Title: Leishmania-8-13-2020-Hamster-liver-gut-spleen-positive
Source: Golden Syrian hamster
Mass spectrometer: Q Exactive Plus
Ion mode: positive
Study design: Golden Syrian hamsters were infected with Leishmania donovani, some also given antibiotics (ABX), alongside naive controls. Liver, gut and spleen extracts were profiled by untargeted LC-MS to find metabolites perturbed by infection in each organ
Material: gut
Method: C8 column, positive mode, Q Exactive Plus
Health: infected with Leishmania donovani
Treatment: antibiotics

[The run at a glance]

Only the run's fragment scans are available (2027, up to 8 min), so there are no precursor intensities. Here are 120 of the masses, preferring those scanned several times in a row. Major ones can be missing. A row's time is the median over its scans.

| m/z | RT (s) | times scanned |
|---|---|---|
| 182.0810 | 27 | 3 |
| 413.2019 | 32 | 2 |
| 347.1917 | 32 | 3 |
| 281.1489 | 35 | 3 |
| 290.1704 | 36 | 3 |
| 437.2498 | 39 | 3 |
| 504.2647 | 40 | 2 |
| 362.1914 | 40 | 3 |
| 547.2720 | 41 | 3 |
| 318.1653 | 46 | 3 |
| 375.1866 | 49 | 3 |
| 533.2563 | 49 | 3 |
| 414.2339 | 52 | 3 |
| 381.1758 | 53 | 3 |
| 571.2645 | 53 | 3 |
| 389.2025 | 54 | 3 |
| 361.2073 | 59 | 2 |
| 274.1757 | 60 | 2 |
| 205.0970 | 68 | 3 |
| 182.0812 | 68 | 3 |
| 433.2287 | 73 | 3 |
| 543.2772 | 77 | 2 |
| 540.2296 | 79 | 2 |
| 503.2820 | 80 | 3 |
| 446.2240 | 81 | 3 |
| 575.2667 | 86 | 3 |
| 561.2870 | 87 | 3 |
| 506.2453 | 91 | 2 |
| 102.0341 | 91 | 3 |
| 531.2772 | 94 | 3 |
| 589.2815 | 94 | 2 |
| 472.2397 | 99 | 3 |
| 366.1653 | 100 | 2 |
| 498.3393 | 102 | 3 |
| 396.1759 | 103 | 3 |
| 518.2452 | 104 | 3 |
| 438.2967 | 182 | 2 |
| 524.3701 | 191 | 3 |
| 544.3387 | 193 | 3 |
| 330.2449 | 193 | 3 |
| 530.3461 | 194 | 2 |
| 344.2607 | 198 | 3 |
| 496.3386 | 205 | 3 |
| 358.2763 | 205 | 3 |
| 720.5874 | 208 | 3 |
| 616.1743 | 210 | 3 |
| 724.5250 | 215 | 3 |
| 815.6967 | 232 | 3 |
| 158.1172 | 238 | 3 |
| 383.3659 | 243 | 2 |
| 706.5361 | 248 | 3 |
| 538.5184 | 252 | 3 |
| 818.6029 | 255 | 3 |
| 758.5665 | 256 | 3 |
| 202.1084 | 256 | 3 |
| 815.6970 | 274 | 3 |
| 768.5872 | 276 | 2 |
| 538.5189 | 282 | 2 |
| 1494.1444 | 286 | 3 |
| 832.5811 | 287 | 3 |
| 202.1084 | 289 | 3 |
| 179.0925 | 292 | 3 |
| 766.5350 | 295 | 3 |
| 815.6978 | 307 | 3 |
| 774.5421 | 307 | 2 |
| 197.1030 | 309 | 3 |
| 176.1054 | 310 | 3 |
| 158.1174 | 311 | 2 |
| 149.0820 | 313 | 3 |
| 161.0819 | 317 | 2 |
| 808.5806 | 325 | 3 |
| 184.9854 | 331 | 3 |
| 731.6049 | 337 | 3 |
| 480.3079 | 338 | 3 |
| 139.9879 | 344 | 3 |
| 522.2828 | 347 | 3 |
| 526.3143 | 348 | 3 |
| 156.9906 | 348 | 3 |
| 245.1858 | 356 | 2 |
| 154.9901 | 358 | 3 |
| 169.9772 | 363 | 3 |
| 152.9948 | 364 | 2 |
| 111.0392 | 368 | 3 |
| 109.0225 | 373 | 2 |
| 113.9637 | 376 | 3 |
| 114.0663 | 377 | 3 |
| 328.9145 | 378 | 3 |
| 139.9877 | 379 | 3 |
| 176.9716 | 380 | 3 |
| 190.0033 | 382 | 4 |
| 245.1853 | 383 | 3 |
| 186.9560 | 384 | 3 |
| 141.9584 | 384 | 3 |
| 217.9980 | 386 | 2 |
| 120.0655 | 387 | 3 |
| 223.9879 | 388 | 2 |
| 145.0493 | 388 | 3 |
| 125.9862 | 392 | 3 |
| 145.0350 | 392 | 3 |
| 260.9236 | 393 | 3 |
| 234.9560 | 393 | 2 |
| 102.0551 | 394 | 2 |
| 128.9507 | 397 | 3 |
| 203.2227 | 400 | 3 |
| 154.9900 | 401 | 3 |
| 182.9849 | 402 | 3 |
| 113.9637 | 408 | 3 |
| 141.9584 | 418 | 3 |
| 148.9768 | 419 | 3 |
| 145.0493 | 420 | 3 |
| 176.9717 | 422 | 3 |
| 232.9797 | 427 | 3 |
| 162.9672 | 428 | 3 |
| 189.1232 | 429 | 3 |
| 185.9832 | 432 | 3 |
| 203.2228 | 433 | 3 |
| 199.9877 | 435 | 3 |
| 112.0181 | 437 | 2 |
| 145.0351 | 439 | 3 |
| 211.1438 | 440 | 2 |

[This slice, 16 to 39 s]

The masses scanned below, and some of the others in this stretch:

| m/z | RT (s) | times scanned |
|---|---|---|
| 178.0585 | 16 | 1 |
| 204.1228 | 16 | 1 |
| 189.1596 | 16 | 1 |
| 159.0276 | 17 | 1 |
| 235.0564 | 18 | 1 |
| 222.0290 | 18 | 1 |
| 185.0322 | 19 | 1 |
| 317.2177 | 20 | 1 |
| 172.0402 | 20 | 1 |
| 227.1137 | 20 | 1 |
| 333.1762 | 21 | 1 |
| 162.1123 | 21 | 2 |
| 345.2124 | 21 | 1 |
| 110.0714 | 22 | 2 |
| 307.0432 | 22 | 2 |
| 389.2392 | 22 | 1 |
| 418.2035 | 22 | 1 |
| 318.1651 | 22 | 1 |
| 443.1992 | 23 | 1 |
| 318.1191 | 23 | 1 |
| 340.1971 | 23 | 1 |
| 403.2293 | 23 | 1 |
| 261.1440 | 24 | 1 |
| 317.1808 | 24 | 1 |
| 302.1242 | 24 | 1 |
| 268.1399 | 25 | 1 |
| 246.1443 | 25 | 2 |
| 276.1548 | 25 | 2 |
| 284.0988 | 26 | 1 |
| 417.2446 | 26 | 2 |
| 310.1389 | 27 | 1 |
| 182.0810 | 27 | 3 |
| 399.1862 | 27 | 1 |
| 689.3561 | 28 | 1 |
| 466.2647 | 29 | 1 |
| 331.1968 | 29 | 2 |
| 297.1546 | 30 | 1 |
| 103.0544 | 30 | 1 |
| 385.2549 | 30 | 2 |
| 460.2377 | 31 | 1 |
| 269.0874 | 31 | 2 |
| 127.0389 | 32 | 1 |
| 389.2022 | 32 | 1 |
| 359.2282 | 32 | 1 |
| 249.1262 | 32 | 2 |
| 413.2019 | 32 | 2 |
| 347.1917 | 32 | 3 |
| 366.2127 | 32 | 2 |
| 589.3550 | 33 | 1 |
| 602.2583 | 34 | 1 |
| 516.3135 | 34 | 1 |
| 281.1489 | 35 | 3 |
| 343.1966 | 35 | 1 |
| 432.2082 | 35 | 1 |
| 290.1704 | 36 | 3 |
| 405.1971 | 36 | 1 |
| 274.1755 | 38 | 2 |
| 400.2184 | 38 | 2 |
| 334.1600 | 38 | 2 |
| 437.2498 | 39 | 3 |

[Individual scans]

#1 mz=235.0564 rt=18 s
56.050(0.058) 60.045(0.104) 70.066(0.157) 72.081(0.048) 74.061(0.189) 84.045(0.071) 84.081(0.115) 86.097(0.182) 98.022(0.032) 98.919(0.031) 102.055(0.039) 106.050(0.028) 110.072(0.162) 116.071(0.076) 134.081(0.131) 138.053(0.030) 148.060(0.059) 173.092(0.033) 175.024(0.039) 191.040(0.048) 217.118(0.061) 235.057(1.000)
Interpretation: Ion formula probably C6H13KN4NaO2+. Another ion of the same compound would help confirm this.
Peak assignments: 235.057 = C6H13KN4NaO2+ (precursor); 175.024 = C5H9KN2NaO+ (CH4N2O lost); 138.053 = C5H9NNaO2+ (CH4KN3 lost); 116.071 = C5H10NO2+; 110.072 = C5H8N3+; 102.055 = C4H8NO2+; 98.022 = C2H5NNaO2+; 86.097 = C5H12N+; 84.081 = C5H10N+; 84.045 = C4H6NO+; 74.061 = C3H8NO+; 72.081 = C4H10N+; 70.066 = C4H8N+; 60.045 = C2H6NO+; 56.050 = C3H6N+

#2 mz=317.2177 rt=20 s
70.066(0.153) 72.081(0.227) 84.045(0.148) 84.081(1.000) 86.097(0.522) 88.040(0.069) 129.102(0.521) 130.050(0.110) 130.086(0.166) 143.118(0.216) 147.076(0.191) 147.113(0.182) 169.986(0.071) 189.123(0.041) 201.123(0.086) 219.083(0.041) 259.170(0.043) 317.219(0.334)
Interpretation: C14H29N4O4+; most likely C14H28N4O4 as [M+H]+. No structure assigned.
Peak assignments: 317.219 = C14H29N4O4+ (precursor); 201.123 = C9H17N2O3+; 189.123 = C8H17N2O3+; 147.113 = C6H15N2O2+; 147.076 = C5H11N2O3+; 143.118 = C7H15N2O+; 130.086 = C6H12NO2+; 130.050 = C5H8NO3+; 129.102 = C6H13N2O+; 88.040 = C3H6NO2+; 86.097 = C5H12N+; 84.081 = C5H10N+; 84.045 = C4H6NO+; 72.081 = C4H10N+; 70.066 = C4H8N+
Candidates for C14H28N4O4 [M+H]+, with the chance of each: leucylglycyllysine, CC(C)CC(N)C(=O)NCC(=O)NC(CCCCN)C(=O)O, p=0.15; isoleucylglycyllysine, CCC(C)C(N)C(=O)NCC(=O)NC(CCCCN)C(=O)O, p=0.06; other, p=0.79

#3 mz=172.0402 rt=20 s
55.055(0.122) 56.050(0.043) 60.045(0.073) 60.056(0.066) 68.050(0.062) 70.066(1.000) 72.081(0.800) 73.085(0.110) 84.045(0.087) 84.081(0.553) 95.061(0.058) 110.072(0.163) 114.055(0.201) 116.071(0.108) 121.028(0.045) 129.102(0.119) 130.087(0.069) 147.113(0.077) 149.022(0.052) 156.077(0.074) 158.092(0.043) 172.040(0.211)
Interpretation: [M+Na]+ of C5H11NO2S; best candidate, uncertain: Methionine, CSCCC(N)C(=O)O.
Peak assignments: 172.040 = C5H11NNaO2S+ (precursor); 116.071 = C5H10NO2+ (HNaS lost); 114.055 = C5H8NO2+; 84.081 = C5H10N+ (HNaO2S lost); 84.045 = C4H6NO+; 72.081 = C4H10N+ (CHNaO2S lost); 70.066 = C4H8N+; 68.050 = C4H6N+; 60.045 = C2H6NO+; 56.050 = C3H6N+; 55.055 = C4H7+
Candidates for C5H11NO2S [M+Na]+, with the chance of each: Methionine, CSCCC(N)C(=O)O, p=0.63; other, p=0.37

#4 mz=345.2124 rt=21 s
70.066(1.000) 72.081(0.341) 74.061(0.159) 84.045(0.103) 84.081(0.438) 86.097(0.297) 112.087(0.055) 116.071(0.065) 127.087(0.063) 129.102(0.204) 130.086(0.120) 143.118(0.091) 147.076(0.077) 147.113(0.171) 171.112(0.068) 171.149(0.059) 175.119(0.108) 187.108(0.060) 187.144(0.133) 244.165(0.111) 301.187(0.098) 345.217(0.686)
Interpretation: Ranked ion formulas (unconfirmed): C15H29N4O5+ 0.80. Top candidate: [M+H]+ of C15H28N4O5. Assuming C15H29N4O5+: peaks explained: 301.187 C13H25N4O4+, 244.165 C11H22N3O3+, 187.144 C9H19N2O2+, 187.108 C8H15N2O3+, 175.119 C6H15N4O2+, 171.149 C9H19N2O+, 171.112 C8H15N2O2+, 147.113 C6H15N2O2+, 147.076 C5H11N2O3+, 143.118 C7H15N2O+, 130.086 C6H12NO2+, 129.102 C6H13N2O+, 127.087 C6H11N2O+, 116.071 C5H10NO2+, 112.087 C5H10N3+, 86.097 C5H12N+, 84.081 C5H10N+, 84.045 C4H6NO+, 74.061 C3H8NO+, 72.081 C4H10N+, 70.066 C4H8N+. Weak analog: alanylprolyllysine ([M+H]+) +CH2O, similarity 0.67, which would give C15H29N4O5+.

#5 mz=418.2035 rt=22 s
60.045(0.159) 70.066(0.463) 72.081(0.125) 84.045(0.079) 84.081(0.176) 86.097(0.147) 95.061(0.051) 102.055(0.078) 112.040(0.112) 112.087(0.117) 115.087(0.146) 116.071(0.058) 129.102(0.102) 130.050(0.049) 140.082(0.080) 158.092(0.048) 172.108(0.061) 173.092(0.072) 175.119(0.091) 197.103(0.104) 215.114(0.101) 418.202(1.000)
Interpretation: Small ions: 173.092 C7H13N2O3+, 172.108 C7H14N3O2+, 158.092 C6H12N3O2+, 140.082 C6H10N3O+, 130.050 C5H8NO3+, 116.071 C5H10NO2+, 115.087 C5H11N2O+, 112.087 C5H10N3+, 112.040 C5H6NO2+, 102.055 C4H8NO2+, 95.061 C5H7N2+, 86.097 C5H12N+, 84.081 C5H10N+, 84.045 C4H6NO+, 72.081 C4H10N+, 70.066 C4H8N+, 60.045 C2H6NO+.

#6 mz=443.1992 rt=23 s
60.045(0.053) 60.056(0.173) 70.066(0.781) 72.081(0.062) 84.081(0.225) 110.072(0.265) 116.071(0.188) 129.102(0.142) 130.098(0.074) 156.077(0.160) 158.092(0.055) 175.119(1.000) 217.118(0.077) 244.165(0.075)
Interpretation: Small ions: 158.092 C6H12N3O2+, 156.077 C6H10N3O2+, 130.098 C5H12N3O+, 116.071 C5H10NO2+, 110.072 C5H8N3+, 84.081 C5H10N+, 72.081 C4H10N+, 70.066 C4H8N+, 60.045 C2H6NO+. Ranked ion formulas (unconfirmed): C19H28N6NaO5+ 0.27.

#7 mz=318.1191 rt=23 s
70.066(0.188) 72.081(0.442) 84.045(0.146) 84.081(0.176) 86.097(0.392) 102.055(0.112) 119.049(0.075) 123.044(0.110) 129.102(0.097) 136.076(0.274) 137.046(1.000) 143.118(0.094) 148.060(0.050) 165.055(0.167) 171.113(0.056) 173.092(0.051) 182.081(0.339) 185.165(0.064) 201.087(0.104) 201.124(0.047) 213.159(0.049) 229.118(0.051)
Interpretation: Small ions: 173.092 C7H13N2O3+, 102.055 C4H8NO2+, 86.097 C5H12N+, 84.081 C5H10N+, 84.045 C4H6NO+, 72.081 C4H10N+, 70.066 C4H8N+. Ranked ion formulas (unconfirmed): C14H16N5O4+ 0.44.

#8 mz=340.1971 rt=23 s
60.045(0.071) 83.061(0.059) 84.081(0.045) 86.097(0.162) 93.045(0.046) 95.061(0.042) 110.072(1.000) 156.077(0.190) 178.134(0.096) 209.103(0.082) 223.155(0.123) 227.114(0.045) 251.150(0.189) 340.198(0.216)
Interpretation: [M+H]+ of C15H25N5O4; a weak lead is CC(C)CC(N)C(=O)NC(Cc1cnc[nH]1)C(=O)NC(C)C(=O)O or something close to it.
Peak assignments: 340.198 = C15H26N5O4+ (precursor); 251.150 = C12H19N4O2+ (C3H7NO2 lost); 227.114 = C9H15N4O3+; 223.155 = C11H19N4O+; 209.103 = C9H13N4O2+; 178.134 = C10H16N3+; 156.077 = C6H10N3O2+; 110.072 = C5H8N3+; 95.061 = C5H7N2+; 93.045 = C5H5N2+; 86.097 = C5H12N+; 84.081 = C5H10N+; 83.061 = C4H7N2+; 60.045 = C2H6NO+

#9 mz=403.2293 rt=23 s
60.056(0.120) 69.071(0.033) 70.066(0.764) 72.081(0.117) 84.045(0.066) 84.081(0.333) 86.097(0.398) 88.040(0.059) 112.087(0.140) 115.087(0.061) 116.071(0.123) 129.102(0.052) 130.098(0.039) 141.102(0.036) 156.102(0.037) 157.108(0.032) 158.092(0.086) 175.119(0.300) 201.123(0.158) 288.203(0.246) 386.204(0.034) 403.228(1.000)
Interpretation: Ranked ion formulas (unconfirmed): C16H31N6O6+ 0.52. Top candidate: [M+H]+ of C16H30N6O6. Assuming C16H31N6O6+: peaks explained: 386.204 C16H28N5O6+, 288.203 C12H26N5O3+, 201.123 C9H17N2O3+, 175.119 C6H15N4O2+, 158.092 C6H12N3O2+, 157.108 C6H13N4O+, 156.102 C8H14NO2+, 141.102 C7H13N2O+, 130.098 C5H12N3O+, 129.102 C6H13N2O+, 116.071 C5H10NO2+, 115.087 C5H11N2O+, 112.087 C5H10N3+, 88.040 C3H6NO2+, 86.097 C5H12N+, 84.081 C5H10N+, 84.045 C4H6NO+, 72.081 C4H10N+, 70.066 C4H8N+, 69.071 C5H9+. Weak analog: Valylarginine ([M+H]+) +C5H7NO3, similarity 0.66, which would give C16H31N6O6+.

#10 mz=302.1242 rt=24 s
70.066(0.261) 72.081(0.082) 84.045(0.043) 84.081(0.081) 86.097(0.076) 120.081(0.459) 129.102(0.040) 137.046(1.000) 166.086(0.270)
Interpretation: Small ions: 120.081 C8H10N+, 86.097 C5H12N+, 84.081 C5H10N+, 72.081 C4H10N+, 70.066 C4H8N+.

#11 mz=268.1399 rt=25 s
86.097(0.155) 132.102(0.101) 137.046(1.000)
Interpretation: C11H18N5O3+; most likely C11H17N5O3 as [M+H]+. No structure assigned.
Peak assignments: 137.046 = C5H5N4O+; 132.102 = C6H14NO2+; 86.097 = C5H12N+

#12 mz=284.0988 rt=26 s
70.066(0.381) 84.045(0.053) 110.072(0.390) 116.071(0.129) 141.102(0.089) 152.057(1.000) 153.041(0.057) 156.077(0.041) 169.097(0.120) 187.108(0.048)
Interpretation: [M+H]+ of C10H13N5O5; best candidate, uncertain: Guanosine, Nc1nc2c(ncn2C2OC(CO)C(O)C2O)c(=O)[nH]1. This scan alone may not settle the call.
Peak assignments: 169.097 = C8H13N2O2+; 156.077 = C6H10N3O2+; 153.041 = C5H5N4O2+; 152.057 = C5H6N5O+; 141.102 = C7H13N2O+; 116.071 = C5H10NO2+; 110.072 = C5H8N3+; 84.045 = C4H6NO+; 70.066 = C4H8N+
Candidates for C10H13N5O5 [M+H]+, with the chance of each: Guanosine, Nc1nc2c(ncn2C2OC(CO)C(O)C2O)c(=O)[nH]1, p=0.56; other, p=0.44

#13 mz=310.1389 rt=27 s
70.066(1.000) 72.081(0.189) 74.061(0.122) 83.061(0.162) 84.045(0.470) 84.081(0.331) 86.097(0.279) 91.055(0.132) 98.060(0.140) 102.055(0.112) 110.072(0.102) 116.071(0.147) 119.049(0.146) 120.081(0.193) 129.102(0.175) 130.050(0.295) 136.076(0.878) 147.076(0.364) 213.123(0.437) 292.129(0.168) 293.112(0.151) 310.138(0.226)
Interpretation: [M+H]+ of C14H19N3O5; a weak lead is Gln-Tyr, NC(=O)CCC(N)C(=O)NC(Cc1ccc(O)cc1)C(=O)O or something close to it. Class: Carboxylic acids and derivatives.
Peak assignments: 310.138 = C14H20N3O5+ (precursor); 292.129 = C14H18N3O4+ (H2O lost); 213.123 = C10H17N2O3+ (C4H3NO2 lost); 147.076 = C5H11N2O3+; 136.076 = C8H10NO+; 130.050 = C5H8NO3+; 129.102 = C6H13N2O+; 120.081 = C8H10N+; 119.049 = C8H7O+; 116.071 = C5H10NO2+; 110.072 = C5H8N3+; 102.055 = C4H8NO2+; 98.060 = C5H8NO+; 91.055 = C7H7+; 86.097 = C5H12N+; 84.081 = C5H10N+; 84.045 = C4H6NO+; 83.061 = C4H7N2+; 74.061 = C3H8NO+; 72.081 = C4H10N+; 70.066 = C4H8N+
Candidates for C14H19N3O5 [M+H]+, with the chance of each: Gln-Tyr, NC(=O)CCC(N)C(=O)NC(Cc1ccc(O)cc1)C(=O)O, p=0.41; other, p=0.59

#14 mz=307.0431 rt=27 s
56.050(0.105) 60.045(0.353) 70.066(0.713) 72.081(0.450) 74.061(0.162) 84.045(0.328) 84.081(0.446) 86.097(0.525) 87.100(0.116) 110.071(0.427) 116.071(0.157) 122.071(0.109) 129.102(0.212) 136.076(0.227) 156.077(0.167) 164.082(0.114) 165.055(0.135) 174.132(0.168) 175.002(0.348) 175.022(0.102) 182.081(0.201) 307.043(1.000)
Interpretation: Neutral losses: C5H8O4 to 175.002. Small ions: 156.077 C6H10N3O2+, 122.071 C6H8N3+, 116.071 C5H10NO2+, 110.071 C5H8N3+, 86.097 C5H12N+, 84.081 C5H10N+, 84.045 C4H6NO+, 74.061 C3H8NO+, 72.081 C4H10N+, 70.066 C4H8N+, 60.045 C2H6NO+, 56.050 C3H6N+. Ranked ion formulas (unconfirmed): C8H12N4O7P+ 0.36.

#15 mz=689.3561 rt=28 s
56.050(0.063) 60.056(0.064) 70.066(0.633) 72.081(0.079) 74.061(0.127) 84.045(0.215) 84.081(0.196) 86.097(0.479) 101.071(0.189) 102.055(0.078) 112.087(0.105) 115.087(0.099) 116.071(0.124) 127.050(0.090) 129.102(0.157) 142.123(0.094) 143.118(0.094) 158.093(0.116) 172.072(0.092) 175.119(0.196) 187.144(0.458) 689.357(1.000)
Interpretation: Small ions: 172.072 C6H10N3O3+, 158.093 C6H12N3O2+, 127.050 C5H7N2O2+, 116.071 C5H10NO2+, 115.087 C5H11N2O+, 112.087 C5H10N3+, 102.055 C4H8NO2+, 101.071 C4H9N2O+, 86.097 C5H12N+, 84.081 C5H10N+, 84.045 C4H6NO+, 74.061 C3H8NO+, 72.081 C4H10N+, 70.066 C4H8N+, 56.050 C3H6N+.

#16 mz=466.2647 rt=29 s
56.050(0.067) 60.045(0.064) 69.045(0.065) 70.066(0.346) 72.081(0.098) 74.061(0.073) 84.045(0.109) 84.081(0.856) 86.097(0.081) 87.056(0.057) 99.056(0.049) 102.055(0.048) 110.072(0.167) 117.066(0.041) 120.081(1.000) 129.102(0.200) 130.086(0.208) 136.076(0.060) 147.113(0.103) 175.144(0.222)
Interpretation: Small ions: 147.113 C6H15N2O2+, 120.081 C8H10N+, 110.072 C5H8N3+, 87.056 C3H7N2O+, 86.097 C5H12N+, 84.081 C5H10N+, 84.045 C4H6NO+, 74.061 C3H8NO+, 72.081 C4H10N+, 70.066 C4H8N+, 69.045 C3H5N2+, 60.045 C2H6NO+, 56.050 C3H6N+. Ranked ion formulas (unconfirmed): C22H36N5O6+ 0.49.

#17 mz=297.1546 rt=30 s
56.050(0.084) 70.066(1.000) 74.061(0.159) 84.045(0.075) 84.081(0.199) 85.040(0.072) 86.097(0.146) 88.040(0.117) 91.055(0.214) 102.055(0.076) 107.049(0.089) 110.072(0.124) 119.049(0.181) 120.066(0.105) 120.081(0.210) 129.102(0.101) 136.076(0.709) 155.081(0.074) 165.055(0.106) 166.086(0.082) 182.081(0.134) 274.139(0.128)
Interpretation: Small ions: 120.081 C8H10N+, 120.066 C4H10NO3+, 110.072 C5H8N3+, 102.055 C4H8NO2+, 91.055 C7H7+, 88.040 C3H6NO2+, 86.097 C5H12N+, 85.040 C3H5N2O+, 84.081 C5H10N+, 84.045 C4H6NO+, 74.061 C3H8NO+, 70.066 C4H8N+, 56.050 C3H6N+. Ranked ion formulas (unconfirmed): C13H21N4O4+ 0.38.

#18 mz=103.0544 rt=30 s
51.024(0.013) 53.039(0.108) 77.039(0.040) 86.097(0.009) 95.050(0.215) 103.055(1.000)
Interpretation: Ion formula C8H7+; adduct and structure open.

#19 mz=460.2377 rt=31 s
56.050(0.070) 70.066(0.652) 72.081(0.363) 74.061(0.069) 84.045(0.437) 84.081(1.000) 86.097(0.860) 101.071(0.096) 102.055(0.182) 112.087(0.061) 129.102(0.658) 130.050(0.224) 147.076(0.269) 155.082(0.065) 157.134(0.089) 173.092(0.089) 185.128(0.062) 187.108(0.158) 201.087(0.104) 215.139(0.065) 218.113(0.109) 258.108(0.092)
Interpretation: C19H34N5O8+; most likely C19H33N5O8 as [M+H]+. No structure assigned.
Peak assignments: 258.108 = C10H16N3O5+; 215.139 = C10H19N2O3+; 201.087 = C8H13N2O4+; 187.108 = C8H15N2O3+; 185.128 = C9H17N2O2+; 173.092 = C7H13N2O3+; 157.134 = C8H17N2O+; 155.082 = C7H11N2O2+; 147.076 = C5H11N2O3+; 130.050 = C5H8NO3+; 129.102 = C6H13N2O+; 112.087 = C5H10N3+; 102.055 = C4H8NO2+; 101.071 = C4H9N2O+; 86.097 = C5H12N+; 84.081 = C5H10N+; 84.045 = C4H6NO+; 74.061 = C3H8NO+; 72.081 = C4H10N+; 70.066 = C4H8N+; 56.050 = C3H6N+

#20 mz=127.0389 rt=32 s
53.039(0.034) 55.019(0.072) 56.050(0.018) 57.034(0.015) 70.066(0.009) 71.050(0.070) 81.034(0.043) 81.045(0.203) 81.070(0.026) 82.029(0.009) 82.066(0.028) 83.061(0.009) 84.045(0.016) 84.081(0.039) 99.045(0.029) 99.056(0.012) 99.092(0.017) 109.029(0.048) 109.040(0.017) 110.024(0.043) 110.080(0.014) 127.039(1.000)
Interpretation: Neutral losses: H2O to 109.029, CO to 99.045, CH2O2 to 81.034, C2H2O3 to 53.039. Small ions: 109.029 C6H5O2+, 99.045 C5H7O2+, 81.045 C4H5N2+, 81.034 C5H5O+, 71.050 C4H7O+, 57.034 C3H5O+, 55.019 C3H3O+, 53.039 C4H5+.

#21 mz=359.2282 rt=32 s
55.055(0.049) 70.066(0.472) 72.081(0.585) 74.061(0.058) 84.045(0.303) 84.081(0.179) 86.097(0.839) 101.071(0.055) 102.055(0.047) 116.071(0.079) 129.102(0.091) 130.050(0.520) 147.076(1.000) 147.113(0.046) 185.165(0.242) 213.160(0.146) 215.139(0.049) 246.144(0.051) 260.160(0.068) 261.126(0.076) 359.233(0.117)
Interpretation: [M+H]+ of C16H30N4O5; a weak lead is Leu-Val-Gln, CC(C)CC(N)C(=O)NC(C(=O)NC(CCC(N)=O)C(=O)O)C(C)C or something close to it.
Peak assignments: 359.233 = C16H31N4O5+ (precursor); 246.144 = C10H20N3O4+; 215.139 = C10H19N2O3+; 213.160 = C11H21N2O2+; 185.165 = C10H21N2O+; 147.113 = C6H15N2O2+; 147.076 = C5H11N2O3+; 130.050 = C5H8NO3+; 129.102 = C6H13N2O+; 116.071 = C5H10NO2+; 102.055 = C4H8NO2+; 101.071 = C4H9N2O+; 86.097 = C5H12N+; 84.081 = C5H10N+; 84.045 = C4H6NO+; 74.061 = C3H8NO+; 72.081 = C4H10N+; 70.066 = C4H8N+; 55.055 = C4H7+

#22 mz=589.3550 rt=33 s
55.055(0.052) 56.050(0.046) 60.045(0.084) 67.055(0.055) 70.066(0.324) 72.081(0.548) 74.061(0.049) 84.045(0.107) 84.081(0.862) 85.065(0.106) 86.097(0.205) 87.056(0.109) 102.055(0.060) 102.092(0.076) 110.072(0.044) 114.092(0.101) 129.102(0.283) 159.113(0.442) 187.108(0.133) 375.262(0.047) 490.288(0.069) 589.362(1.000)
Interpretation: Small ions: 114.092 C6H12NO+, 102.092 C5H12NO+, 102.055 C4H8NO2+, 87.056 C3H7N2O+, 86.097 C5H12N+, 85.065 C5H9O+, 84.081 C5H10N+, 84.045 C4H6NO+, 74.061 C3H8NO+, 72.081 C4H10N+, 70.066 C4H8N+, 67.055 C5H7+, 60.045 C2H6NO+, 56.050 C3H6N+, 55.055 C4H7+.

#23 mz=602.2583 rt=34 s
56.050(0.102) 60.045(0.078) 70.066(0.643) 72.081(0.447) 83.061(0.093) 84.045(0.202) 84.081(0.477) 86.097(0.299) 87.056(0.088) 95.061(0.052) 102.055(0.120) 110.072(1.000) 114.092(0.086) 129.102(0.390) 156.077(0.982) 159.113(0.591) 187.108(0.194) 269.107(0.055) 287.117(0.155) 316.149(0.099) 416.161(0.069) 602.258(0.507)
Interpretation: Small ions: 156.077 C6H10N3O2+, 114.092 C6H12NO+, 110.072 C5H8N3+, 102.055 C4H8NO2+, 95.061 C5H7N2+, 87.056 C3H7N2O+, 86.097 C5H12N+, 84.081 C5H10N+, 84.045 C4H6NO+, 83.061 C4H7N2+, 72.081 C4H10N+, 70.066 C4H8N+, 60.045 C2H6NO+, 56.050 C3H6N+.

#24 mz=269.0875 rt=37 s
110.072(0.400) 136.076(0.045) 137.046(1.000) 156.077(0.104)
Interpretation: Likely Inosine, O=c1nc[nH]c2c1ncn2C1OC(CO)C(O)C1O (C10H12N4O5, [M+H]+).
Peak assignments: 156.077 = C6H10N3O2+; 137.046 = C5H5N4O+ from *n1cnc2c(=O)nc[nH]c21; 136.076 = C8H10NO+; 110.072 = C5H8N3+
Candidates for C10H12N4O5 [M+H]+, with the chance of each: Inosine, O=c1nc[nH]c2c1ncn2C1OC(CO)C(O)C1O, p=0.78; Allopurinol riboside, OCC1OC(n2ncc3c(O)ncnc32)C(O)C1O, p=0.04; other, p=0.18

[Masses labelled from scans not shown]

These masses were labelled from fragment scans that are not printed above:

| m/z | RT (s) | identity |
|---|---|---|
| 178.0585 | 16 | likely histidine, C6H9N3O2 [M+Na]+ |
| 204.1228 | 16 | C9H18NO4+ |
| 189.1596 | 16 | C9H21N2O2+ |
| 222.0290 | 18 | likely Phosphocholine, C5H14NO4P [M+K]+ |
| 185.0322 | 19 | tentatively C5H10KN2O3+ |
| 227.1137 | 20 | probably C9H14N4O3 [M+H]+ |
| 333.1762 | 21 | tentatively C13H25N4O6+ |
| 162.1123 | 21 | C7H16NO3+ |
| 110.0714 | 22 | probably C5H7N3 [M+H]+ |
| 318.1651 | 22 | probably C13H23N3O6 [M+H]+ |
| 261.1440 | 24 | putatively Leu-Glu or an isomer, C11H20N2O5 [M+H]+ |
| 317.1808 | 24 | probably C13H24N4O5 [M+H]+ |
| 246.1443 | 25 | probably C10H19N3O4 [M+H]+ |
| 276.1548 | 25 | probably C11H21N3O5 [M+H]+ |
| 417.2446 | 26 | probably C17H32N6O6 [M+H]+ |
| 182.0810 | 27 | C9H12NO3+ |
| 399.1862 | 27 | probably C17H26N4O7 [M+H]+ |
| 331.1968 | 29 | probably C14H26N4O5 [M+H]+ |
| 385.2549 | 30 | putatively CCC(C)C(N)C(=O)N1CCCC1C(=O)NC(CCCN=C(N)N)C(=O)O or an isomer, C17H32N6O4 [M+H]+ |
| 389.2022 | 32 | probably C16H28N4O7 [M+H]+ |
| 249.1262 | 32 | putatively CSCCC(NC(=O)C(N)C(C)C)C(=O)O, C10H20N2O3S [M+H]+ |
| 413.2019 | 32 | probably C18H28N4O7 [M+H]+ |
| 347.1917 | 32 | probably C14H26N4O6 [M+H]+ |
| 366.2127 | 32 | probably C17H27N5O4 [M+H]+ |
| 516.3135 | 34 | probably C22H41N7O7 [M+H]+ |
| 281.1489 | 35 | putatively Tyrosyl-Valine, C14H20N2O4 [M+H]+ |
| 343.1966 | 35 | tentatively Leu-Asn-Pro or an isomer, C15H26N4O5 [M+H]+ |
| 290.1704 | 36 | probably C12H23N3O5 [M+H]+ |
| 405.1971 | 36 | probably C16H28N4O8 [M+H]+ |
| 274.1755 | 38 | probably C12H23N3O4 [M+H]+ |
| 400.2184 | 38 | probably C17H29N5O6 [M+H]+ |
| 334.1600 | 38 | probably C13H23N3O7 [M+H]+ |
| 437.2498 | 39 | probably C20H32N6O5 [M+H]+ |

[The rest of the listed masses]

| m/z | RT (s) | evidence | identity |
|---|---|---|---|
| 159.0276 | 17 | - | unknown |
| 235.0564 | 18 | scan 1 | tentatively C6H13KN4NaO2+ |
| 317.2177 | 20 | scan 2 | probably C14H28N4O4 [M+H]+ |
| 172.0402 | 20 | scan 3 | tentatively Methionine, C5H11NO2S [M+Na]+ |
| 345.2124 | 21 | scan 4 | unknown |
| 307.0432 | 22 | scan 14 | unknown |
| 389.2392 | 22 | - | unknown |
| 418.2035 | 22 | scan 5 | unknown |
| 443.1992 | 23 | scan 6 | unknown |
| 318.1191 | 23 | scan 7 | unknown |
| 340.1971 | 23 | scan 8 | tentatively CC(C)CC(N)C(=O)NC(Cc1cnc[nH]1)C(=O)NC(C)C(=O)O or an isomer, C15H25N5O4 [M+H]+ |
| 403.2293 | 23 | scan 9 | unknown |
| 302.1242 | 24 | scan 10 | unknown |
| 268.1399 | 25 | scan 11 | probably C11H17N5O3 [M+H]+ |
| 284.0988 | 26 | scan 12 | tentatively Guanosine, C10H13N5O5 [M+H]+ |
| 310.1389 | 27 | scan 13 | tentatively Gln-Tyr or an isomer, C14H19N3O5 [M+H]+ |
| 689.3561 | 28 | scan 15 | unknown |
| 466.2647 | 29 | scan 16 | unknown |
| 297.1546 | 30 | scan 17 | unknown |
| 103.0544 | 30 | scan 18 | probably C8H7+ |
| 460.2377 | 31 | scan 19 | probably C19H33N5O8 [M+H]+ |
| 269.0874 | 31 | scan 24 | likely Inosine, C10H12N4O5 [M+H]+ |
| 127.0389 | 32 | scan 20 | unknown |
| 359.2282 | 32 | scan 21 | tentatively Leu-Val-Gln or an isomer, C16H30N4O5 [M+H]+ |
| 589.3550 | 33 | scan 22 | unknown |
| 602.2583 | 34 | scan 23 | unknown |
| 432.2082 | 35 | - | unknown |